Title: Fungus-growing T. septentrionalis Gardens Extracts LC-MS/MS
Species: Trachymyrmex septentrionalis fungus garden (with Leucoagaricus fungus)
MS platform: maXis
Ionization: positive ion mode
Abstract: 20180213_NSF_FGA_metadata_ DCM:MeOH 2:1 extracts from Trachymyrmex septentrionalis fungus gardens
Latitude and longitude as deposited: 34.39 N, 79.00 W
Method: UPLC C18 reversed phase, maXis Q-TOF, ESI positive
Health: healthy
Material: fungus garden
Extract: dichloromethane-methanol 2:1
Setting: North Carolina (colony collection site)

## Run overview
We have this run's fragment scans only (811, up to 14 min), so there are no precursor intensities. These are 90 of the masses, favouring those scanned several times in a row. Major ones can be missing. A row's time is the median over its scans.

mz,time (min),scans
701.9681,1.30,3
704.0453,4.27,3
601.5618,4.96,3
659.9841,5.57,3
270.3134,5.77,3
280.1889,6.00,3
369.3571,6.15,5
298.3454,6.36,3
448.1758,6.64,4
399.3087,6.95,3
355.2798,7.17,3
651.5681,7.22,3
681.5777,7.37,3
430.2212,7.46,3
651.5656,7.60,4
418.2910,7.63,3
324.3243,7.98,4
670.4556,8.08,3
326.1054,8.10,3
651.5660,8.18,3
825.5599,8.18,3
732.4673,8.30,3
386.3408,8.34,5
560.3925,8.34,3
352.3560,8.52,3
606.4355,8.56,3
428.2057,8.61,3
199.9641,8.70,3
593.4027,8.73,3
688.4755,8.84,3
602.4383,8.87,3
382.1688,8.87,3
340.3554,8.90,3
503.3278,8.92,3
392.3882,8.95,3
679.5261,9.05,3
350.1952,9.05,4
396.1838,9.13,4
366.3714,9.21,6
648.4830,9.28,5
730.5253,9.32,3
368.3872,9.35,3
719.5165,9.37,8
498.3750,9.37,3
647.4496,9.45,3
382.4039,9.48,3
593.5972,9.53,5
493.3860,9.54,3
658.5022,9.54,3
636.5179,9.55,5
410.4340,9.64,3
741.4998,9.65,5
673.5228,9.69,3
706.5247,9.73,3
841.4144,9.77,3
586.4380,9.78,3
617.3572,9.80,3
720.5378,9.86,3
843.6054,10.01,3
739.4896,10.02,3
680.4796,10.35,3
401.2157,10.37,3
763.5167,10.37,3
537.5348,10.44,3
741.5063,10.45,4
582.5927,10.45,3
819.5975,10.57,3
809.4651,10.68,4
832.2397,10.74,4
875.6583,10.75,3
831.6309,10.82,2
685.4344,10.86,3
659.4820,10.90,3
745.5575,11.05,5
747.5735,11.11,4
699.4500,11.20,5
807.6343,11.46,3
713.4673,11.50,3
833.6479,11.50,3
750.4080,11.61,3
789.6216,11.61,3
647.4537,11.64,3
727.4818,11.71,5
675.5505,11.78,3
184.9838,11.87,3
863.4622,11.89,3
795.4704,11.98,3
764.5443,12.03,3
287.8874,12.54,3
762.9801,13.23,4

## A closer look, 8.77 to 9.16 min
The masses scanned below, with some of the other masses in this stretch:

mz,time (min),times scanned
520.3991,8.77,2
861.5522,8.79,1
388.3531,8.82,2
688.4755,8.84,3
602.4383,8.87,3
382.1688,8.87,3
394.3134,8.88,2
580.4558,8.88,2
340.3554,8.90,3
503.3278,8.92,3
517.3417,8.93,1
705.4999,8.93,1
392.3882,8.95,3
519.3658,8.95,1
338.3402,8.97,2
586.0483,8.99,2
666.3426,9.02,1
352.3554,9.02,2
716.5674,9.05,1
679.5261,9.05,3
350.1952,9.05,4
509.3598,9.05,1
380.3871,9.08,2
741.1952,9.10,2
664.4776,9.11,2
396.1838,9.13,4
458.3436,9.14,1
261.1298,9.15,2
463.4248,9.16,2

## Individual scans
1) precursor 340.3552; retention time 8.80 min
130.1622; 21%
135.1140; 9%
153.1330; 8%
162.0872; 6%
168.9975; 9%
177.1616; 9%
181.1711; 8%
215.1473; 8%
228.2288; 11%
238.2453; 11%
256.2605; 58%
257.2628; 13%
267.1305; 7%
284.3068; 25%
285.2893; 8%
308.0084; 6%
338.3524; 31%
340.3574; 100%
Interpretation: Best ion formula, uncertain: C22H46NO+. A better scan would help confirm this. Some main peaks are unassigned, so the spectrum may be mixed.

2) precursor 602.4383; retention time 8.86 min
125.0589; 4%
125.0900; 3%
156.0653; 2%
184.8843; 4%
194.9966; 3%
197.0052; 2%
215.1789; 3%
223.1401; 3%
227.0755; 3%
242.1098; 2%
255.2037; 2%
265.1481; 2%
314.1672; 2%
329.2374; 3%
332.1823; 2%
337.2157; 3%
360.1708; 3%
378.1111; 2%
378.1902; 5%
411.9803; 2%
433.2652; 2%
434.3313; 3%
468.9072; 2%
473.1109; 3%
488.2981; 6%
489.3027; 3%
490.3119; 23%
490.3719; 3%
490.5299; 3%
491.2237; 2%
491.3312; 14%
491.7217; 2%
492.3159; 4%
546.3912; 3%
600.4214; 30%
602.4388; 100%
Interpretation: Best ion formula, uncertain: C34H61NNaO6+.
Peak formulas, by exact mass: 125.0589: C7H9O2+ | 156.0653: C7H10NO3+ | 197.0052: C6H6NaO6+ | 332.1823: C17H27NNaO4+ | 378.1902: C18H29NNaO6+ | 488.2981: C26H43NNaO6+ (loss of C8H18) | 490.3119: C26H45NNaO6+ (loss of C8H16) | 491.3312: C27H48NaO6+ (loss of C7H13N) | 602.4388: C34H61NNaO6+ (precursor)

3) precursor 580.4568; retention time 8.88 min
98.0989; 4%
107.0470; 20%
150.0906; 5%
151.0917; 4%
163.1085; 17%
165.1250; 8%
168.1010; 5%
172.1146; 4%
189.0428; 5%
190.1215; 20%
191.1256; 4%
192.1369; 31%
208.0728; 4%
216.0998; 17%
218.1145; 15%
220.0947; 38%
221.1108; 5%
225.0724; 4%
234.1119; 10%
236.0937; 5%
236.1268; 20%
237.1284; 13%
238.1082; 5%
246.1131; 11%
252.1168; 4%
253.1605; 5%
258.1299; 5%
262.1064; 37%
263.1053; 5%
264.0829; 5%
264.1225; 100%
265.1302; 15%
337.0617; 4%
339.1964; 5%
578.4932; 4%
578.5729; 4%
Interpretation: Best ion formula, uncertain: C34H62NO6+. This ion alone may not settle the call.
Peak formulas, by exact mass: 150.0906: C9H12NO+ | 168.1010: C9H14NO2+ | 190.1215: C12H16NO+ | 192.1369: C12H18NO+ | 234.1119: C13H16NO3+ | 236.0937: C12H14NO4+ | 236.1268: C13H18NO3+ | 237.1284: C17H17O+ | 238.1082: C12H16NO4+ | 246.1131: C14H16NO3+ | 253.1605: C18H21O+ | 262.1064: C14H16NO4+ | 264.1225: C14H18NO4+ | 265.1302: C14H19NO4+•

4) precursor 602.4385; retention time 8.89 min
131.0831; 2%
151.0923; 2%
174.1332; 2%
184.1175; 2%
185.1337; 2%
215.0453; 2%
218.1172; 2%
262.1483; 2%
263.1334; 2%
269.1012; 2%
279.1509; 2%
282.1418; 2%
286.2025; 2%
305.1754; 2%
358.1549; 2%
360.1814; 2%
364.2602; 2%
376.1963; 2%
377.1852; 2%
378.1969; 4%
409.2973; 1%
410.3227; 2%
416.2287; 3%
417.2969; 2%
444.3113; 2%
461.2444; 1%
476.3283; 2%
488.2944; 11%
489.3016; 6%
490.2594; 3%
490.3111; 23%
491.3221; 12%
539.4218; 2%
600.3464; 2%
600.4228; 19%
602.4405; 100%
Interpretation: Best ion formula, uncertain: C34H61NNaO6+.

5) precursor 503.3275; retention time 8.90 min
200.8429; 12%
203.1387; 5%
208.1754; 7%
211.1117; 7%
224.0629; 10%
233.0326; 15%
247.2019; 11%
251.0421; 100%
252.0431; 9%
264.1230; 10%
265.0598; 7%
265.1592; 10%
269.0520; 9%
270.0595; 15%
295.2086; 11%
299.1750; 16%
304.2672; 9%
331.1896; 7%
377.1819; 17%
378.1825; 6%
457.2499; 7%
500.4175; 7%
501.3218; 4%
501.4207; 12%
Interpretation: Best ion formula, uncertain: C30H48O4P+. A better scan would help confirm this. Some main peaks are unassigned, so the spectrum may be mixed.

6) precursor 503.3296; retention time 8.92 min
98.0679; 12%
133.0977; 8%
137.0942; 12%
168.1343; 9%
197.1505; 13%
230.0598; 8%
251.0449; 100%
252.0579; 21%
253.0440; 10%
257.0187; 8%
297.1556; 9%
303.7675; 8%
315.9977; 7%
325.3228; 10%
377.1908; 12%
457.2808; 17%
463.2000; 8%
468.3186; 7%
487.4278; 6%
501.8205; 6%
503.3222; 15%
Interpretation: Best ion formula, uncertain: C30H48O4P+. A better scan would help confirm this.

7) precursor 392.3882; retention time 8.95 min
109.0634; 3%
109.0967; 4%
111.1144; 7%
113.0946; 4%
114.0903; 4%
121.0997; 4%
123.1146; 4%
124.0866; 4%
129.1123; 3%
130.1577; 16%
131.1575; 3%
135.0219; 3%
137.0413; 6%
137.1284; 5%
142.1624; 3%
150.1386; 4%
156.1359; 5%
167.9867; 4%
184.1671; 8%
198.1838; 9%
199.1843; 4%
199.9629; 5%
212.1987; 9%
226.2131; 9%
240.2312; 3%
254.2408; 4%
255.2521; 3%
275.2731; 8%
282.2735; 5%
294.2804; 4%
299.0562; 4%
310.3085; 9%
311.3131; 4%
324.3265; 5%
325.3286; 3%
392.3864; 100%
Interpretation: Ion formula C26H50NO+; adduct and structure open.

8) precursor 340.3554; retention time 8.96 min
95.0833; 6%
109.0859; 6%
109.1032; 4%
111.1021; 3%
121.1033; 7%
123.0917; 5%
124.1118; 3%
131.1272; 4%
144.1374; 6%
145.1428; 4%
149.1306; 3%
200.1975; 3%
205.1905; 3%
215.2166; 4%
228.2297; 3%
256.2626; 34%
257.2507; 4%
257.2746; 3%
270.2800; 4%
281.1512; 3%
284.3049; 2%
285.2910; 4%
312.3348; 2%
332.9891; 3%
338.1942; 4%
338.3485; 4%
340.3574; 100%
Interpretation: Best ion formula, uncertain: C22H46NO+. A better scan would help confirm this.

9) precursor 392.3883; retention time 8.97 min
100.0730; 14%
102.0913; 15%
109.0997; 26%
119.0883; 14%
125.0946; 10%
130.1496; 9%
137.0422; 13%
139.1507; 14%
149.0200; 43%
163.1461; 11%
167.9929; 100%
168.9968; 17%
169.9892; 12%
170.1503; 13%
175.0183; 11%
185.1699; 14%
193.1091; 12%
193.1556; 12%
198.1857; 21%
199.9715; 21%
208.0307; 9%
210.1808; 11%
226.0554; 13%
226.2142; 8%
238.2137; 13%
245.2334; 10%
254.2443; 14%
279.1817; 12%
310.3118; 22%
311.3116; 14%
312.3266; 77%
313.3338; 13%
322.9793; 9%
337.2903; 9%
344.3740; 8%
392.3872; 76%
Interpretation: Best ion formula, uncertain: C26H50NO+. A better scan would help confirm this. Some main peaks are unassigned, so the spectrum may be mixed.

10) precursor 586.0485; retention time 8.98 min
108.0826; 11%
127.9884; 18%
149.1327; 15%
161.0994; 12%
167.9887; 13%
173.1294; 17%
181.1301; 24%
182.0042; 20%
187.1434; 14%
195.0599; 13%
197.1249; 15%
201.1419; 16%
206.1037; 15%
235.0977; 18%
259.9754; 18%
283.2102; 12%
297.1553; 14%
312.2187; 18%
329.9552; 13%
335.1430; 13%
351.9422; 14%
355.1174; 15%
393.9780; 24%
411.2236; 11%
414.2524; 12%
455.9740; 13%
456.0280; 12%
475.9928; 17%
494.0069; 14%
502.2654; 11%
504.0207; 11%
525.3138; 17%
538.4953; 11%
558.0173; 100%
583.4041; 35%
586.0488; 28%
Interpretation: Losses from the precursor: C2H4 to 558.0173. Fragments with one fitting formula: 149.1327 C11H17+.

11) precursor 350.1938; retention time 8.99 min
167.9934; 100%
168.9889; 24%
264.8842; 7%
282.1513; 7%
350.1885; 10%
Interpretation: Best ion formula, uncertain: C20H32NS2+. A better scan would help confirm this.
Peak formulas, by exact mass: 167.9934: C7H6NS2+ (loss of C13H26)
Candidates for C20H31NS2 [M+H]+, with the chance of each: 0.14 2-(2-pentyloctylsulfanyl)-1,3-benzothiazole, CCCCCCC(CCCCC)CSc1nc2ccccc2s1 | 0.86 none of these

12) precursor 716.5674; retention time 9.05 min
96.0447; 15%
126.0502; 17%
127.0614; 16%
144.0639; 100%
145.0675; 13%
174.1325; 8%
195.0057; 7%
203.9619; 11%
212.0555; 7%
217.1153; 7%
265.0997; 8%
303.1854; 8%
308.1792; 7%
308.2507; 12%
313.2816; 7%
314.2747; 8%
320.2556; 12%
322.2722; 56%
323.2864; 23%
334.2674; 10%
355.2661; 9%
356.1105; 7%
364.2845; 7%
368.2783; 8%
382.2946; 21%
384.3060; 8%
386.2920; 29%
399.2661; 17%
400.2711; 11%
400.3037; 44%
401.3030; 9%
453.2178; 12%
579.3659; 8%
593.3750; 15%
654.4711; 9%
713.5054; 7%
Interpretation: Best ion formula, uncertain: C40H78NO9+. A better scan would help confirm this.

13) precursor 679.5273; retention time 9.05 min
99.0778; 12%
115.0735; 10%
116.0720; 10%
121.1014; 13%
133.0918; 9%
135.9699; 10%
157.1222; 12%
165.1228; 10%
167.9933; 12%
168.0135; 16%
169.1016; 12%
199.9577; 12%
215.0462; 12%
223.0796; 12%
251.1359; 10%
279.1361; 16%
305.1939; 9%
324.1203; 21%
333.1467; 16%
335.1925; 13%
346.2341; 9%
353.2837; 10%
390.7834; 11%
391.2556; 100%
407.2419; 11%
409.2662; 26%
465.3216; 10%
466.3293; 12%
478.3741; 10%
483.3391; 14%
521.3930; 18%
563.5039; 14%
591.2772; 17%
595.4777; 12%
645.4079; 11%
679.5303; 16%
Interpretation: Fragments with one fitting formula: 169.1016 C13H13+, 165.1228 C6H17N2O3+, 121.1014 C9H13+.

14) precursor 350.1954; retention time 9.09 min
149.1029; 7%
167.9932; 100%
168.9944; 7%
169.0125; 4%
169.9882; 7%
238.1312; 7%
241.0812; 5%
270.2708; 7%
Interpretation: Best ion formula, uncertain: C20H32NS2+. A better scan would help confirm this.
Peak formulas, by exact mass: 167.9932: C7H6NS2+ (loss of C13H26)
Candidates for C20H31NS2 [M+H]+, with the chance of each: 0.17 2-(2-pentyloctylsulfanyl)-1,3-benzothiazole, CCCCCCC(CCCCC)CSc1nc2ccccc2s1 | 0.83 none of these

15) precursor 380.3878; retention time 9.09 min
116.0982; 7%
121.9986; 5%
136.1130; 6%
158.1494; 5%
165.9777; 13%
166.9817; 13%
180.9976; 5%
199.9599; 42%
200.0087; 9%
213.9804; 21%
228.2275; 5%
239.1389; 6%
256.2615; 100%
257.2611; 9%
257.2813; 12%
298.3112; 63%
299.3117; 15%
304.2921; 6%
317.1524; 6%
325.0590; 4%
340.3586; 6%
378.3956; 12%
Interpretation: Ion formula C25H50NO+; adduct and structure open. A better scan would help confirm this.

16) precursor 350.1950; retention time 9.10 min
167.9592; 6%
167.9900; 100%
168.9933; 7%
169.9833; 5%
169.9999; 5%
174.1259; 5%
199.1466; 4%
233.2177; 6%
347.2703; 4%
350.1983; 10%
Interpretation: Best ion formula, uncertain: C20H32NS2+. A better scan would help confirm this.

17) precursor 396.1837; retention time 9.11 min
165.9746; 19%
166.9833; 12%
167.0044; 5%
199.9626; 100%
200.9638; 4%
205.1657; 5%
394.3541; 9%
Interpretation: Best ion formula, uncertain: C21H34NS3+. A better scan would help confirm this.

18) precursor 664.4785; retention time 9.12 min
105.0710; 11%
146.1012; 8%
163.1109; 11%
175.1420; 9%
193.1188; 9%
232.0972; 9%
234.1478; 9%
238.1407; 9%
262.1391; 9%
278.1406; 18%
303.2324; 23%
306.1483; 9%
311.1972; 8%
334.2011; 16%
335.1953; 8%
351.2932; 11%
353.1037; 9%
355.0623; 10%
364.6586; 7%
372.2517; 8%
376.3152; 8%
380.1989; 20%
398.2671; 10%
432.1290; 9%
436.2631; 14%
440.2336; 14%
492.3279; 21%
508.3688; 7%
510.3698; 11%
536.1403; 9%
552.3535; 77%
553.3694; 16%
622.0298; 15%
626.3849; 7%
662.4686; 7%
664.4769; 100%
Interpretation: Best ion formula, uncertain: C38H66NO8+. A better scan would help confirm this.
Peak formulas, by exact mass: 105.0710: C8H9+ | 163.1109: C11H15O+ | 232.0972: C13H14NO3+ | 234.1478: C14H20NO2+ | 278.1406: C15H20NO4+ | 303.2324: C20H31O2+ | 306.1483: C20H20NO2+ | 334.2011: C19H28NO4+ | 351.2932: C25H37N+• | 372.2517: C23H34NO3+ | 398.2671: C22H38O6+• | 552.3535: C30H50NO8+ (loss of C8H16) | 664.4769: C38H66NO8+ (precursor)

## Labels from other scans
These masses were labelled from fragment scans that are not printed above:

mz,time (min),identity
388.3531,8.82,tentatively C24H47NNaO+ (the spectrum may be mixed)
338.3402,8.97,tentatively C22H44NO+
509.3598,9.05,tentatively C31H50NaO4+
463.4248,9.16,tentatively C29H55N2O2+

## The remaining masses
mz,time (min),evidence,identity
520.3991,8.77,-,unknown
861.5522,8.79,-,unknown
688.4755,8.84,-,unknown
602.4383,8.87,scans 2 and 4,tentatively C34H61NNaO6+
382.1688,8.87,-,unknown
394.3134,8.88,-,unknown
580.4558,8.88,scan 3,tentatively C34H62NO6+
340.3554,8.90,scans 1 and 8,tentatively C22H46NO+ (the spectrum may be mixed)
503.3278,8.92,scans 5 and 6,tentatively C30H48O4P+ (the spectrum may be mixed)
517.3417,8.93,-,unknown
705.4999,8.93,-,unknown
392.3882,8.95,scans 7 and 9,probably C26H50NO+
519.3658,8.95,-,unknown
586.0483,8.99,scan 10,unknown
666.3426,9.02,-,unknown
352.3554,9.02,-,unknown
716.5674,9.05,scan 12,tentatively C40H78NO9+
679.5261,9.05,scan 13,unknown
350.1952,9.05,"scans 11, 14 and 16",tentatively C20H32NS2+
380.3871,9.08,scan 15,probably C25H50NO+
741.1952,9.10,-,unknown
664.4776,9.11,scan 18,tentatively C38H66NO8+
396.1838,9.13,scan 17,tentatively C21H34NS3+
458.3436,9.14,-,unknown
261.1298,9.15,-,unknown